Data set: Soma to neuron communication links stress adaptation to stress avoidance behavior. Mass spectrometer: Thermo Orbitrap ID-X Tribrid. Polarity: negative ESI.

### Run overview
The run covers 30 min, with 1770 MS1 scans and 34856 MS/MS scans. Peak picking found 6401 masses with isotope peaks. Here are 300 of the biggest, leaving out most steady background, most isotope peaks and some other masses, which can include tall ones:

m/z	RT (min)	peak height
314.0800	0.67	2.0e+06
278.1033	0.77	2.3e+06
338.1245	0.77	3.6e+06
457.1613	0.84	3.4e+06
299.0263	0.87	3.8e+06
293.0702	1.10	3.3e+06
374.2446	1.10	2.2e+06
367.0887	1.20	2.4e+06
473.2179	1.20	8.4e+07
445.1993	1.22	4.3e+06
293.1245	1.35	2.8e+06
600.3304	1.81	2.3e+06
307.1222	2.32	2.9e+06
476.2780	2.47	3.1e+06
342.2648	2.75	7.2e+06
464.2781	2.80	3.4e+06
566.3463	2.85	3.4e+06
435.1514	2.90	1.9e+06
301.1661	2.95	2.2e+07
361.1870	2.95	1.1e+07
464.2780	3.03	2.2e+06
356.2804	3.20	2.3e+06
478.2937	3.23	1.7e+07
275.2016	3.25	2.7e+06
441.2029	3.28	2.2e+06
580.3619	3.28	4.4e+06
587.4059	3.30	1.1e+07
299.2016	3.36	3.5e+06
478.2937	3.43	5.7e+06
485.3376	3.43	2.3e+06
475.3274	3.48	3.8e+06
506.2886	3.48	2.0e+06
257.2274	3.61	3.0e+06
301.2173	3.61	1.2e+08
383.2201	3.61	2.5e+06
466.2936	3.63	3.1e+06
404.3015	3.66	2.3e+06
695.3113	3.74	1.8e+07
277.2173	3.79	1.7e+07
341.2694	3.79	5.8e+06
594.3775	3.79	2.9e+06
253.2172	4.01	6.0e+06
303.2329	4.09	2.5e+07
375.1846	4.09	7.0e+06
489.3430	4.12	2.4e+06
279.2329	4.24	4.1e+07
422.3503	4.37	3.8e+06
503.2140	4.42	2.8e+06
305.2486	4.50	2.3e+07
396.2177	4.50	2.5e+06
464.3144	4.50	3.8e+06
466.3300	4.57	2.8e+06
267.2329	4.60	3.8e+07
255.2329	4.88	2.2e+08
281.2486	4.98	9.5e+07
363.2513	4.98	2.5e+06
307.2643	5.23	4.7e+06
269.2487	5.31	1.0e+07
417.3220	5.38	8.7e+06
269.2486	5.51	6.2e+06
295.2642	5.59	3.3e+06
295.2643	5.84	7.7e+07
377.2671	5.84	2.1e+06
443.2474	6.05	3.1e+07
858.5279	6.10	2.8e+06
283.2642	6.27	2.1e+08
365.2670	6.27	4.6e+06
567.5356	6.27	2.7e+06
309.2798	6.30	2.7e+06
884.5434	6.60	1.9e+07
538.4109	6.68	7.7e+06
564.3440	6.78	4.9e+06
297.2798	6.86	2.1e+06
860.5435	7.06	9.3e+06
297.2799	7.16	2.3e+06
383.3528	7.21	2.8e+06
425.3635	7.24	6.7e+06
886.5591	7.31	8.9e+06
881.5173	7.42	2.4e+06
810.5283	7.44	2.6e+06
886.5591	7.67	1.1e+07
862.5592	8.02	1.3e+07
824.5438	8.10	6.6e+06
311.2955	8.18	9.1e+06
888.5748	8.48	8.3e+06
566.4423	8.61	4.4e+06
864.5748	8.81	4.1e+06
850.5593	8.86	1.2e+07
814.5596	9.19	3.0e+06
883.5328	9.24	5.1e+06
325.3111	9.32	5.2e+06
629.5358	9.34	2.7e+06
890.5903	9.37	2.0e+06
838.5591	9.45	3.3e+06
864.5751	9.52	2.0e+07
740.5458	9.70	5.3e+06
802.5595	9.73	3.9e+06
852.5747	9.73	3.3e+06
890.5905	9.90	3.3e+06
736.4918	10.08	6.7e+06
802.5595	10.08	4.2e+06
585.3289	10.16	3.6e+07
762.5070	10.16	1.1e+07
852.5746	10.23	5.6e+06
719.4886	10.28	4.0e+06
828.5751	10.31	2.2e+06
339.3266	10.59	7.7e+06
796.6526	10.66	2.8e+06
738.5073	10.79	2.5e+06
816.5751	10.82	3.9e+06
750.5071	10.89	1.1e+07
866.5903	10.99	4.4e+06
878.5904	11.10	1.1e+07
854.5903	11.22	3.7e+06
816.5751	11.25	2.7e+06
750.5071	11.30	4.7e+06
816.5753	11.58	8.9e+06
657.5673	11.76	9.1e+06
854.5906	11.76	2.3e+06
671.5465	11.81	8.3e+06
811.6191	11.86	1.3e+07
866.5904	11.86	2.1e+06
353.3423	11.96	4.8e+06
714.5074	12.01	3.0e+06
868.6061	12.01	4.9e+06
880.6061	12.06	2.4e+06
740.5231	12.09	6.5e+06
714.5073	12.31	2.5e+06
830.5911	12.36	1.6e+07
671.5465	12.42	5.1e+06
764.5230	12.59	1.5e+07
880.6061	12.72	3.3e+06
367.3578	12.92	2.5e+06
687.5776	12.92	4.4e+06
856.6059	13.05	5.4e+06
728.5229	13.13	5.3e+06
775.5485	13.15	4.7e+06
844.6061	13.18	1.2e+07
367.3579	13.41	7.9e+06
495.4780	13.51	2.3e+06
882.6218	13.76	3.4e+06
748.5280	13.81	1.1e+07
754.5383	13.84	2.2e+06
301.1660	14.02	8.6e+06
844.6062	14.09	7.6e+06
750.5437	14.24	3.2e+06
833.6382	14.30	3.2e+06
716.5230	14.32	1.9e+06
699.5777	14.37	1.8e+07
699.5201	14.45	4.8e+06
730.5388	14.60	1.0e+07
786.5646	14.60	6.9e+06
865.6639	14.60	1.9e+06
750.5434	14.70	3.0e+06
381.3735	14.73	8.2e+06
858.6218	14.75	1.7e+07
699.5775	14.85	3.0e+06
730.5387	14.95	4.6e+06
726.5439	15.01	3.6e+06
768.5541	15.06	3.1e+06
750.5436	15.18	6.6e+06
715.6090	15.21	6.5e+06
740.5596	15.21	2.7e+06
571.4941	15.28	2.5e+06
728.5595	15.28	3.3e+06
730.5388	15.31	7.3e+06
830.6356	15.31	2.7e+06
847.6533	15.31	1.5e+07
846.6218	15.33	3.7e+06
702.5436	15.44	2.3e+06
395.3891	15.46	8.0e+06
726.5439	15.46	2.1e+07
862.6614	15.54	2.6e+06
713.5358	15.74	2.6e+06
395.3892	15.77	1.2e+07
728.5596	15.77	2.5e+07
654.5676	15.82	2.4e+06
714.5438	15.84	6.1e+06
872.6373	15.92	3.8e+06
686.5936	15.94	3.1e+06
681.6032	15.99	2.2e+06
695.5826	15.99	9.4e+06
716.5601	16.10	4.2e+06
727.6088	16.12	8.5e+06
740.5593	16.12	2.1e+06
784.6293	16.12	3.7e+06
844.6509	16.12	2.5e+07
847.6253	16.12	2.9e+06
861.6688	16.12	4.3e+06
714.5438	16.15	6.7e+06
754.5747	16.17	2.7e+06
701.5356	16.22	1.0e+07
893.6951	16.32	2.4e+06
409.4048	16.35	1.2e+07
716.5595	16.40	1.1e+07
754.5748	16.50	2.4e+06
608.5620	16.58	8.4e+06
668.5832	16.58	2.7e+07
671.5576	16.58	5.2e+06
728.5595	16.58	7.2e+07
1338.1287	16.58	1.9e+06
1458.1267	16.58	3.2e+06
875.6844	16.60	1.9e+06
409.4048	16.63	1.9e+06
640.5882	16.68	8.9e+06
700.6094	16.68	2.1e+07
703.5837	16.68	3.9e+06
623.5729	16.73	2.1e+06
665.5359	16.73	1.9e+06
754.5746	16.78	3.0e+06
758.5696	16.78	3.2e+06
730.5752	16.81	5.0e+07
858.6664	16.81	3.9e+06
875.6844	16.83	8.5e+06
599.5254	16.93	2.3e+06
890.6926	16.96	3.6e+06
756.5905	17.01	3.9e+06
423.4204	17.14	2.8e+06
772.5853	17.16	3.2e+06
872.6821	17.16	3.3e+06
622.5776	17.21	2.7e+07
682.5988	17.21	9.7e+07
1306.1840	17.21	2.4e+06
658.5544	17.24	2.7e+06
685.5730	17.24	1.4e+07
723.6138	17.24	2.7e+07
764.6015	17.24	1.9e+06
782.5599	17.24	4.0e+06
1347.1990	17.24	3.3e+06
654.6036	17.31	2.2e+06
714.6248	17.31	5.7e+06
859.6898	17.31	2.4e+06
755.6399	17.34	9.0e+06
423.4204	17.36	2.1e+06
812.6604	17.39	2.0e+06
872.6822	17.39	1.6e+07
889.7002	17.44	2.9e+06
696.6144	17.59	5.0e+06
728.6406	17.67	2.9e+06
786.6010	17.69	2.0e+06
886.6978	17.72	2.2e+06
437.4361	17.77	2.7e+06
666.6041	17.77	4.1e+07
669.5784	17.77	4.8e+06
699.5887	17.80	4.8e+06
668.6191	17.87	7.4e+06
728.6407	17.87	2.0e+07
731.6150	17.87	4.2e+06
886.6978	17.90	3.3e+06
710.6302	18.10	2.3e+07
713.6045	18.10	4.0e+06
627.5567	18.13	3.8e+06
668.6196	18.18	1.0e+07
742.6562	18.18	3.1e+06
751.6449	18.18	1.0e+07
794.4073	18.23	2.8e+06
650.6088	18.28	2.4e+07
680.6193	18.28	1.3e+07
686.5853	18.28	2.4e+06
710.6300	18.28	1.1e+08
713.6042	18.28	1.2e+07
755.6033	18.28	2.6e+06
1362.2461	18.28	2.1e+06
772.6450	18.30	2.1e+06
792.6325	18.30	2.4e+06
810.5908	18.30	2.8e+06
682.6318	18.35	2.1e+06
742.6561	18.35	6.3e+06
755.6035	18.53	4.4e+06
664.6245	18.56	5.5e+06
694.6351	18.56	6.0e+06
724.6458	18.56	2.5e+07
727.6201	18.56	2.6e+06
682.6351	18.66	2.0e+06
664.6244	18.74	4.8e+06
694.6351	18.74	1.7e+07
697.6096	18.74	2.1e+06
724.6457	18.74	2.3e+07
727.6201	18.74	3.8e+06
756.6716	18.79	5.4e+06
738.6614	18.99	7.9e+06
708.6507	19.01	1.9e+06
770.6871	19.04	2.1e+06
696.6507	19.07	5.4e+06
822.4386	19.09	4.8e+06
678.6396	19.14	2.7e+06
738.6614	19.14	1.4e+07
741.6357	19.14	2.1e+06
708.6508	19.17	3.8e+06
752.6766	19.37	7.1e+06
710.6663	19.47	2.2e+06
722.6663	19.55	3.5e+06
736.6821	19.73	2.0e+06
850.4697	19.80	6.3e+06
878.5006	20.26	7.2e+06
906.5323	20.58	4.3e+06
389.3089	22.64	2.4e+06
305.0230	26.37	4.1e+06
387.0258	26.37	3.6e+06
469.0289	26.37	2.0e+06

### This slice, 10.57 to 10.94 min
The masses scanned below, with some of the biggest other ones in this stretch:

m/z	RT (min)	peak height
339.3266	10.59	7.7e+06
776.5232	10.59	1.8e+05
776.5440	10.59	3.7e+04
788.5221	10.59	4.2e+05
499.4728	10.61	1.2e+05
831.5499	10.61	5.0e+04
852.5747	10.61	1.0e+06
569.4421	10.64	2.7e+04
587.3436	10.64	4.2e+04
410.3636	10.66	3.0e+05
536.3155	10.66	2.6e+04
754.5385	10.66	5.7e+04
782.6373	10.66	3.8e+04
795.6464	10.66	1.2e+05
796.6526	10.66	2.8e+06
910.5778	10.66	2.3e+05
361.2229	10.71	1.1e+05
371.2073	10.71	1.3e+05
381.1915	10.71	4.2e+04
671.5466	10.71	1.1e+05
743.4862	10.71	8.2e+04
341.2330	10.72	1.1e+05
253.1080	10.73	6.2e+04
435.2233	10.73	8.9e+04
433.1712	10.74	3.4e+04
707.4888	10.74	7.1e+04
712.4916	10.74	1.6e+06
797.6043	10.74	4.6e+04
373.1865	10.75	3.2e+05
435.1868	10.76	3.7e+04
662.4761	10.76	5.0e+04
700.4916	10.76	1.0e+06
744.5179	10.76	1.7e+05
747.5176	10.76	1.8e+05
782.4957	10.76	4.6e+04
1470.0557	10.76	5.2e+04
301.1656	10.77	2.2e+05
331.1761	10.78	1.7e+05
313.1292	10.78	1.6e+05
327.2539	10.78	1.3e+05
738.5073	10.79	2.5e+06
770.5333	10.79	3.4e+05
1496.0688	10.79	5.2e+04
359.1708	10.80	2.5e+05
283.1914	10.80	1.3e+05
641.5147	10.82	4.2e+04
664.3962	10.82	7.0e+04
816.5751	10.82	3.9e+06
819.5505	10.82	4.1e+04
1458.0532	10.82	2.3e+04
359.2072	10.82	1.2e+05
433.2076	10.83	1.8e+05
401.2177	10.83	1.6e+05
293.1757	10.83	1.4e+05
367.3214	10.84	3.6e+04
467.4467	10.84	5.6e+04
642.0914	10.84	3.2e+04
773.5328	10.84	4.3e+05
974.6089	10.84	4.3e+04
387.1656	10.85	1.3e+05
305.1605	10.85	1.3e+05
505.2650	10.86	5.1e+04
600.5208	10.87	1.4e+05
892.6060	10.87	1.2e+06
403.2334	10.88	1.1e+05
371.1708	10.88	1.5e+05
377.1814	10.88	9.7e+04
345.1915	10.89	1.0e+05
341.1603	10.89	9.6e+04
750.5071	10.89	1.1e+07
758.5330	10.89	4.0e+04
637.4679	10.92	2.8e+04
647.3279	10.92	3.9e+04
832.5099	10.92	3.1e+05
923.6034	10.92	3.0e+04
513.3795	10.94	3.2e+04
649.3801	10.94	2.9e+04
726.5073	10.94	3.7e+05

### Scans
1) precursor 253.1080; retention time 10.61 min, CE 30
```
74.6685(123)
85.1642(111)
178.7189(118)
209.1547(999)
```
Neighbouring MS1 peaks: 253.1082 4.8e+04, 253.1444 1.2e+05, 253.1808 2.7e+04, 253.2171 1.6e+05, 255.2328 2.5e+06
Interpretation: Ion formula probably C13H17O5-. This ion alone may not settle the call. Much of the strong signal is not assigned to this ion. The spectrum may be mixed.

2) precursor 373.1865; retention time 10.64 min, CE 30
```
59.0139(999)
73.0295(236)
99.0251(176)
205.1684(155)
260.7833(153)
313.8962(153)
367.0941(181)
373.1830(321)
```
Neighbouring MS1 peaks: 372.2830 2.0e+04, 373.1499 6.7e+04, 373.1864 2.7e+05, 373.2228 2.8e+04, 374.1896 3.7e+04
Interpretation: Ion formula probably C18H29O8-.
Fragment ions:
  m/z 373.1830 precursor
  m/z 73.0295 C3H5O2-
  m/z 59.0139 C2H3O2-

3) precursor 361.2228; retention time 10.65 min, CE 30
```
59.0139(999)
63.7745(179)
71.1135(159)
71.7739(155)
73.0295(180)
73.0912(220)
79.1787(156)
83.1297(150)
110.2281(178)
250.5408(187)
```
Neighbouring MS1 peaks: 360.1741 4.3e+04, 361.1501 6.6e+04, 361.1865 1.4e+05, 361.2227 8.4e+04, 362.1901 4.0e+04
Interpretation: Ion formula C18H33O7-; adduct and structure open. Much of the strong signal is not assigned to this ion. The spectrum may be mixed.

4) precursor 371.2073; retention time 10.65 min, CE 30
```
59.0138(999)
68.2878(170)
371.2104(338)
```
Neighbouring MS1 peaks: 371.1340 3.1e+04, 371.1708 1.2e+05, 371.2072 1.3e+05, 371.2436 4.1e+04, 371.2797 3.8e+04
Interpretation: Ion formula C19H31O7-; adduct and structure open. This scan alone may not settle the call. The spectrum may be mixed.
Fragment ions:
  m/z 371.2104 precursor
  m/z 59.0138 C2H3O2-

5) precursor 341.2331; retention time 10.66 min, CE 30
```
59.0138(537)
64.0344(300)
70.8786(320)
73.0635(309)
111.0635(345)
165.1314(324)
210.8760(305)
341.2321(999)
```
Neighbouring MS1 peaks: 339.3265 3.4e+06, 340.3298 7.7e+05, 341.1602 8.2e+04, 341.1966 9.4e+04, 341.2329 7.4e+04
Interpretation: Ion formula C19H33O5-; adduct and structure open. This scan alone may not settle the call. The spectrum may be mixed.

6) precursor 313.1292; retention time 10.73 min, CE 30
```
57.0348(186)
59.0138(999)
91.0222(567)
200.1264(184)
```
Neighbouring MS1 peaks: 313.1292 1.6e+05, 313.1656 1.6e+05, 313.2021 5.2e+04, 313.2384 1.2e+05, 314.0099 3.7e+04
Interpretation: Ion formula probably C15H21O7-. This scan alone may not settle the call. The spectrum may be mixed.
Fragment ions:
  m/z 59.0138 C2H3O2-
  m/z 57.0348 C3H5O-

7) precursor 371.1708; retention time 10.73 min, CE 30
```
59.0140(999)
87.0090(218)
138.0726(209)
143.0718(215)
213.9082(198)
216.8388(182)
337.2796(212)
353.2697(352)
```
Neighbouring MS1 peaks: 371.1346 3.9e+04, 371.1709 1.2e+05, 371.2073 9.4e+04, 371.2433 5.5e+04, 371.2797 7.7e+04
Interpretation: Ion formula probably C18H27O8-. The spectrum may be mixed.
Fragment ions:
  m/z 143.0718 C7H11O3-
  m/z 87.0090 C3H3O3-
  m/z 59.0140 C2H3O2-

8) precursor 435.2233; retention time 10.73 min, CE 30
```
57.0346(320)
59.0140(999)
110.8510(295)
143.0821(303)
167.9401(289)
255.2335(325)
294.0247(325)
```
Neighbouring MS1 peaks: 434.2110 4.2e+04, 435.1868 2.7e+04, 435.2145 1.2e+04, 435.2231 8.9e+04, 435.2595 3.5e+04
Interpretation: Ion formula probably C20H35O10-. This scan alone may not settle the call. The spectrum may be mixed.
Fragment ions:
  m/z 255.2335 C16H31O2- (C4H4O8 lost)
  m/z 59.0140 C2H3O2-
  m/z 57.0346 C3H5O-

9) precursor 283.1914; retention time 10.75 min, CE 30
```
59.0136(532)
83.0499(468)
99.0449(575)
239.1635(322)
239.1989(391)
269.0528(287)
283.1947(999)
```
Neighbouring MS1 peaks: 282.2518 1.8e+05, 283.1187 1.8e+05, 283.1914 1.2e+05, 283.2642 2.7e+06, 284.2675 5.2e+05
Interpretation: Ion formula C16H27O4-; adduct and structure open. This scan alone may not settle the call. The spectrum may be mixed.
Fragment ions:
  m/z 283.1947 precursor
  m/z 99.0449 C5H7O2- (C11H20O2 lost)
  m/z 83.0499 C5H7O-
  m/z 59.0136 C2H3O2-

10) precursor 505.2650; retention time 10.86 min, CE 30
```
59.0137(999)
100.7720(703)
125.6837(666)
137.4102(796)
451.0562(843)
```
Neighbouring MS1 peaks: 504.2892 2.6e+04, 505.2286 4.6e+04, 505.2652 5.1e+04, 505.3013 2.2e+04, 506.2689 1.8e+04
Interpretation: Ion formula probably C24H41O11-. This ion alone may not settle the call. Much of the strong signal is not assigned to this ion. The spectrum may be mixed.

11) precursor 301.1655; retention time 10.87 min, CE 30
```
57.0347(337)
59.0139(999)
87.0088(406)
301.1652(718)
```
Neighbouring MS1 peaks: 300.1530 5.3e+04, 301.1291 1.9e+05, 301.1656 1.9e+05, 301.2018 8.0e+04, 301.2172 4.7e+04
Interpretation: Ion formula C15H25O6-; adduct and structure open.
Fragment ions:
  m/z 301.1652 precursor
  m/z 87.0088 C3H3O3-
  m/z 59.0139 C2H3O2-
  m/z 57.0347 C3H5O-

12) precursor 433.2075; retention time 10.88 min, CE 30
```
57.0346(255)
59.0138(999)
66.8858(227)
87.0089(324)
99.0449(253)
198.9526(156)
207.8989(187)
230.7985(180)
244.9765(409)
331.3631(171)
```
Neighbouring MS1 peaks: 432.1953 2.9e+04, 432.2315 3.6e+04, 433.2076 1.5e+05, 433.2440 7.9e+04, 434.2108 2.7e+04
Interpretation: Ion formula C20H33O10-; adduct and structure open. This scan alone may not settle the call. The spectrum may be mixed.
Fragment ions:
  m/z 99.0449 C5H7O2-
  m/z 87.0089 C3H3O3-
  m/z 59.0138 C2H3O2-
  m/z 57.0346 C3H5O-

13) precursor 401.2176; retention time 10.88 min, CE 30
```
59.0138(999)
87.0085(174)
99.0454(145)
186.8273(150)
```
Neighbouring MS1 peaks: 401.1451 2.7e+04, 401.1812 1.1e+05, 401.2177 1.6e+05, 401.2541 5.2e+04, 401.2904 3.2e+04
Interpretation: Ion formula C20H33O8-; adduct and structure open.
Fragment ions:
  m/z 99.0454 C5H7O2-
  m/z 87.0085 C3H3O3-
  m/z 59.0138 C2H3O2-

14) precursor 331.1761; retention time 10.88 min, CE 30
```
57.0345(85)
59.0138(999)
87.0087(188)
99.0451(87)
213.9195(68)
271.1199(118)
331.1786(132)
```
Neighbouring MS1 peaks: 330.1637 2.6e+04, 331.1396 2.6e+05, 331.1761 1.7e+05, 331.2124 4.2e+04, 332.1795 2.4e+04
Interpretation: Ion formula C16H27O7-; adduct and structure open.
Fragment ions:
  m/z 331.1786 precursor
  m/z 99.0451 C5H7O2-
  m/z 87.0087 C3H3O3-
  m/z 59.0138 C2H3O2-
  m/z 57.0345 C3H5O-

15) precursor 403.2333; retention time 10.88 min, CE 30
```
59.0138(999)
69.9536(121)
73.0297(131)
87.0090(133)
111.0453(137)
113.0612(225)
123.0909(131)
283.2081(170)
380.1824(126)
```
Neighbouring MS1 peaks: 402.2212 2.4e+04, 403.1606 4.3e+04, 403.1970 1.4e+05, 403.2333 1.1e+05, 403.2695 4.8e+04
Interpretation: Ion formula C20H35O8-; adduct and structure open.
Fragment ions:
  m/z 113.0612 C6H9O2-
  m/z 111.0453 C6H7O2-
  m/z 87.0090 C3H3O3-
  m/z 73.0297 C3H5O2-
  m/z 59.0138 C2H3O2-

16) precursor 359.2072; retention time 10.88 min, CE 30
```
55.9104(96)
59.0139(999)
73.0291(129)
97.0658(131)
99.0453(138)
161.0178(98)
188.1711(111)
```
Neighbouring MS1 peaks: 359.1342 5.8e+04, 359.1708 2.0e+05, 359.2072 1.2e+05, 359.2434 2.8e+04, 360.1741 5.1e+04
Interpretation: Ion formula probably C18H31O7-. The spectrum may be mixed.
Fragment ions:
  m/z 99.0453 C5H7O2-
  m/z 97.0658 C6H9O-
  m/z 73.0291 C3H5O2-
  m/z 59.0139 C2H3O2-

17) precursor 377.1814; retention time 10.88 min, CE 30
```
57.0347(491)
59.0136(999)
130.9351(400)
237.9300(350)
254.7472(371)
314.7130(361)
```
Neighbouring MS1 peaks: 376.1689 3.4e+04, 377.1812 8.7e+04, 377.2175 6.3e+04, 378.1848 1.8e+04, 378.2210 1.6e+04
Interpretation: Ion formula C17H29O9-; adduct and structure open. This scan alone may not settle the call.
Fragment ions:
  m/z 59.0136 C2H3O2-
  m/z 57.0347 C3H5O-

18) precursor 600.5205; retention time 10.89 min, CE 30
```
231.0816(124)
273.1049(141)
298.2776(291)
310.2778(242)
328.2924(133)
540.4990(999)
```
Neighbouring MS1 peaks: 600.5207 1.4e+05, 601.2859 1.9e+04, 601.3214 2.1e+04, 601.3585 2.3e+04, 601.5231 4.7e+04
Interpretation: A weak lead: Cer 33:0;O3, C33H67NO4, [M+CH3COO]-. This scan alone may not settle the call.
Fragment ions:
  m/z 540.4990 C33H66NO4- (C2H4O2 lost)

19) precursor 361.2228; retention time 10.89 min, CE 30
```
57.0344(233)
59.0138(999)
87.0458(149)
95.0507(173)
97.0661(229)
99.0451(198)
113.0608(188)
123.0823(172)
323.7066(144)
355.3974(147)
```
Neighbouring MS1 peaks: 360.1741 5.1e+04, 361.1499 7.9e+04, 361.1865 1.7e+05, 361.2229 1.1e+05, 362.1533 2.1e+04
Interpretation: Ion formula C18H33O7-; adduct and structure open.
Fragment ions:
  m/z 123.0823 C8H11O-
  m/z 113.0608 C6H9O2-
  m/z 99.0451 C5H7O2-
  m/z 97.0661 C6H9O-
  m/z 95.0507 C6H7O-
  m/z 87.0458 C4H7O2-
  m/z 59.0138 C2H3O2-
  m/z 57.0344 C3H5O-

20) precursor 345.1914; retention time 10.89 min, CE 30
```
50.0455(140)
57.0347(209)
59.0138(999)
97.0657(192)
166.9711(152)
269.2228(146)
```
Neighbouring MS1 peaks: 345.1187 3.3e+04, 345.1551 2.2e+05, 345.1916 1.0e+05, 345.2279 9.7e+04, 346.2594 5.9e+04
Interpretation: Ion formula C17H29O7-; adduct and structure open.
Fragment ions:
  m/z 97.0657 C6H9O-
  m/z 59.0138 C2H3O2-
  m/z 57.0347 C3H5O-

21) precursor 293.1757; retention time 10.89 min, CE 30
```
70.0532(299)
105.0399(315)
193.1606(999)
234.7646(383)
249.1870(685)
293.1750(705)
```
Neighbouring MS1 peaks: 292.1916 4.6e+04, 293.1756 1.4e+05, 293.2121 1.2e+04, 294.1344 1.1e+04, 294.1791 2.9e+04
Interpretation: Likely formula C17H26O4 ([M-H]-, ion C17H25O4-).
Fragment ions:
  m/z 293.1750 precursor
  m/z 249.1870 C16H25O2- (CO2 lost)
  m/z 193.1606 C13H21O- (C4H4O3 lost)

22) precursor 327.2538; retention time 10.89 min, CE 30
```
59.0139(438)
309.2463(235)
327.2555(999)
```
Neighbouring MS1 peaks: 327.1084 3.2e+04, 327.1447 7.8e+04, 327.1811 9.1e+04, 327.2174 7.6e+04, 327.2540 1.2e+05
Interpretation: Ion formula C19H35O4-; adduct and structure open.
Fragment ions:
  m/z 327.2555 precursor
  m/z 59.0139 C2H3O2-

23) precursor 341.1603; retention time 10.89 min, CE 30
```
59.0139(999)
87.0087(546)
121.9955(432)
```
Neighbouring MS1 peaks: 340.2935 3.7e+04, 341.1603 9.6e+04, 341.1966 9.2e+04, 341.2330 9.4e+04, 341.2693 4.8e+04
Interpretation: Ion formula C17H25O7-; adduct and structure open.
Fragment ions:
  m/z 87.0087 C3H3O3-
  m/z 59.0139 C2H3O2-

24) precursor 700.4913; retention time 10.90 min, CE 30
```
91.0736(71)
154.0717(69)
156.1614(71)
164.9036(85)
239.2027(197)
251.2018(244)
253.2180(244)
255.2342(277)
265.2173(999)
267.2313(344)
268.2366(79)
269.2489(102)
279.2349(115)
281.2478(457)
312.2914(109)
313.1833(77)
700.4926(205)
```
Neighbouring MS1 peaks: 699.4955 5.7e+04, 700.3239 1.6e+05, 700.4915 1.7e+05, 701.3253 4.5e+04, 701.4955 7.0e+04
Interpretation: Likely formula C38H72NO8P ([M-H]-, ion C38H71NO8P-). Likely class: Glycerophospholipids.
Fragment ions:
  m/z 700.4926 precursor
  m/z 312.2914 C19H38NO2-
  m/z 281.2478 C18H33O2-
  m/z 269.2489 C17H33O2-
  m/z 265.2173 C17H29O2-
  m/z 253.2180 C16H29O2-
  m/z 251.2018 C16H27O2-
  m/z 239.2027 C15H27O2-
  m/z 154.0717 C4H12NO5-

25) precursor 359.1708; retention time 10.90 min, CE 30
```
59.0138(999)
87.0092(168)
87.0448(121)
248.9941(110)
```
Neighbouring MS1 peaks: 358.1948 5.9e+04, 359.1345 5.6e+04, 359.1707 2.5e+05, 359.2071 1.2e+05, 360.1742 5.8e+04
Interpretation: Ion formula C17H27O8-; adduct and structure open.
Fragment ions:
  m/z 87.0448 C4H7O2-
  m/z 87.0092 C3H3O3-
  m/z 59.0138 C2H3O2-

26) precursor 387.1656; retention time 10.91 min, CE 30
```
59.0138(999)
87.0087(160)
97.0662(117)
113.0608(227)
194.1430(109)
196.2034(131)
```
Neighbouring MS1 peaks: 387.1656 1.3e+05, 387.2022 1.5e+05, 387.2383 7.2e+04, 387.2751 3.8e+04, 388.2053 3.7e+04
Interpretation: Ion formula C18H27O9-; adduct and structure open.
Fragment ions:
  m/z 113.0608 C6H9O2-
  m/z 97.0662 C6H9O-
  m/z 87.0087 C3H3O3-
  m/z 59.0138 C2H3O2-

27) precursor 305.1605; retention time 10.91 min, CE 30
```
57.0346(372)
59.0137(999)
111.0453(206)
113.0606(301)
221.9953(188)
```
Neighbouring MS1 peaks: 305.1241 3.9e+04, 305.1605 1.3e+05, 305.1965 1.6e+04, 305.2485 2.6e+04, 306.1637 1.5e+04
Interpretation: Ion formula probably C14H25O7-.
Fragment ions:
  m/z 113.0606 C6H9O2- (C8H16O5 lost)
  m/z 111.0453 C6H7O2- (C8H18O5 lost)
  m/z 59.0137 C2H3O2-
  m/z 57.0346 C3H5O-

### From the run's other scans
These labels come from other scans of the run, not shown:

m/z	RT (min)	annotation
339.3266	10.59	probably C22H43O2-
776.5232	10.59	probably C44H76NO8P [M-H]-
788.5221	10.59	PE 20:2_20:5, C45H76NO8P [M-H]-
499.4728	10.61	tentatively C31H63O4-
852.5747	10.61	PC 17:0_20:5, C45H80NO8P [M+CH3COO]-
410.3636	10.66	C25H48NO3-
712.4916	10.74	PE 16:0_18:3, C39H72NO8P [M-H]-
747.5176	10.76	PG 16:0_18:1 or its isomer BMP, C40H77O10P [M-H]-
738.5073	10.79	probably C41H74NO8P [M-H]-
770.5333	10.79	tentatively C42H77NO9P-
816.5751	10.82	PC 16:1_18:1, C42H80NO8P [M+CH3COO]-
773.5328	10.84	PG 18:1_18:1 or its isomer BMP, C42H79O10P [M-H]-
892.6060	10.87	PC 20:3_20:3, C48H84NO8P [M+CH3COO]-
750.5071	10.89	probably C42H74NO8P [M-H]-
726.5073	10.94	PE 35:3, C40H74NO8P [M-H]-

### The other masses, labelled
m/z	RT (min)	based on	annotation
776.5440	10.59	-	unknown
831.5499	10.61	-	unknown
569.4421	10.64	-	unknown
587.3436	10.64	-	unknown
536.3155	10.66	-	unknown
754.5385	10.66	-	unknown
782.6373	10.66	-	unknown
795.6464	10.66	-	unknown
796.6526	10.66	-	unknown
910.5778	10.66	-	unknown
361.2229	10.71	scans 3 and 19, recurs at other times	probably C18H33O7- (the spectrum may be mixed) (perhaps background, or a peak's tail)
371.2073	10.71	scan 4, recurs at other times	probably C19H31O7- (the spectrum may be mixed) (perhaps background, or a peak's tail)
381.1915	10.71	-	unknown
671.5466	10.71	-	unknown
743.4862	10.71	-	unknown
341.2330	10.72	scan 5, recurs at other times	probably C19H33O5- (the spectrum may be mixed) (perhaps background, or a peak's tail)
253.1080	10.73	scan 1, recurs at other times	tentatively C13H17O5- (the spectrum may be mixed) (perhaps background, or a peak's tail)
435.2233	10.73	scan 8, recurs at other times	tentatively C20H35O10- (the spectrum may be mixed) (perhaps background, or a peak's tail)
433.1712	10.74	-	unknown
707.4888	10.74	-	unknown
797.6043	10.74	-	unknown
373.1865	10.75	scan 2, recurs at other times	tentatively C18H29O8- (perhaps background, or a peak's tail)
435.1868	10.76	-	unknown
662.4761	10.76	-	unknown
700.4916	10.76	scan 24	probably C38H72NO8P [M-H]-
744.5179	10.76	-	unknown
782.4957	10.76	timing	probably [M-H+CH3COONa]- of the molecule that gives 700.4916 (C38H72NO8P)
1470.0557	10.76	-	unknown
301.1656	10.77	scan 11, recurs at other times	C15H25O6- (perhaps background, or a peak's tail)
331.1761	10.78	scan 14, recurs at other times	C16H27O7- (perhaps background, or a peak's tail)
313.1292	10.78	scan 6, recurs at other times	tentatively C15H21O7- (the spectrum may be mixed) (perhaps background, or a peak's tail)
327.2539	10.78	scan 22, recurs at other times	C19H35O4- (perhaps background, or a peak's tail)
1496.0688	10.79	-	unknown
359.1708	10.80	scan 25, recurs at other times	C17H27O8- (perhaps background, or a peak's tail)
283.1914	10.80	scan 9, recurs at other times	probably C16H27O4- (the spectrum may be mixed) (perhaps background, or a peak's tail)
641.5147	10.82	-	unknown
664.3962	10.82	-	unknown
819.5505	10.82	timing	probably [M+NO3]- of the molecule that gives 816.5751 (PC 16:1_18:1)
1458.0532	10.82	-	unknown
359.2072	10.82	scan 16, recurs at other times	tentatively C18H31O7- (the spectrum may be mixed) (perhaps background, or a peak's tail)
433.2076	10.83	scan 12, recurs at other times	probably C20H33O10- (the spectrum may be mixed) (perhaps background, or a peak's tail)
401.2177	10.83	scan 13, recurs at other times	C20H33O8- (perhaps background, or a peak's tail)
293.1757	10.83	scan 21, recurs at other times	probably C17H26O4 [M-H]- (perhaps background, or a peak's tail)
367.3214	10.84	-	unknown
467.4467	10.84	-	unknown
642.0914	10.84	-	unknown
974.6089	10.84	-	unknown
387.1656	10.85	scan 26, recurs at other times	C18H27O9- (perhaps background, or a peak's tail)
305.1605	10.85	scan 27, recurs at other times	tentatively C14H25O7- (perhaps background, or a peak's tail)
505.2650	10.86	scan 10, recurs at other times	tentatively C24H41O11- (the spectrum may be mixed) (perhaps background, or a peak's tail)
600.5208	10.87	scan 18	tentatively Cer 33:0;O3, C33H67NO4 [M+CH3COO]-
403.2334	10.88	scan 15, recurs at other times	C20H35O8- (perhaps background, or a peak's tail)
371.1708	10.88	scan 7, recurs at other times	tentatively C18H27O8- (the spectrum may be mixed) (perhaps background, or a peak's tail)
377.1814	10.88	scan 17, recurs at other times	probably C17H29O9- (perhaps background, or a peak's tail)
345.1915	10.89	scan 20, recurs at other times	C17H29O7- (perhaps background, or a peak's tail)
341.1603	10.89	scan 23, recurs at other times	C17H25O7- (perhaps background, or a peak's tail)
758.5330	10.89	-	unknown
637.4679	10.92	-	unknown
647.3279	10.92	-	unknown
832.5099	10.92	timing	probably [M-H+CH3COONa]- of the molecule that gives 750.5071 (C42H74NO8P)
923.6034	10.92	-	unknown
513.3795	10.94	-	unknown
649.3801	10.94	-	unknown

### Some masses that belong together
- At 10.76 min, 2 masses probably come from one molecule, C38H72NO8P: 700.4916 [M-H]- and 782.4957 [M-H+CH3COONa]-.
- At 10.82 min, 2 masses probably come from one molecule, PC 16:1_18:1 (C42H80NO8P): 816.5751 [M+CH3COO]- and 819.5505 [M+NO3]-.
- At 10.89 min, 2 masses probably come from one molecule, C42H74NO8P: 750.5071 [M-H]- and 832.5099 [M-H+CH3COONa]-.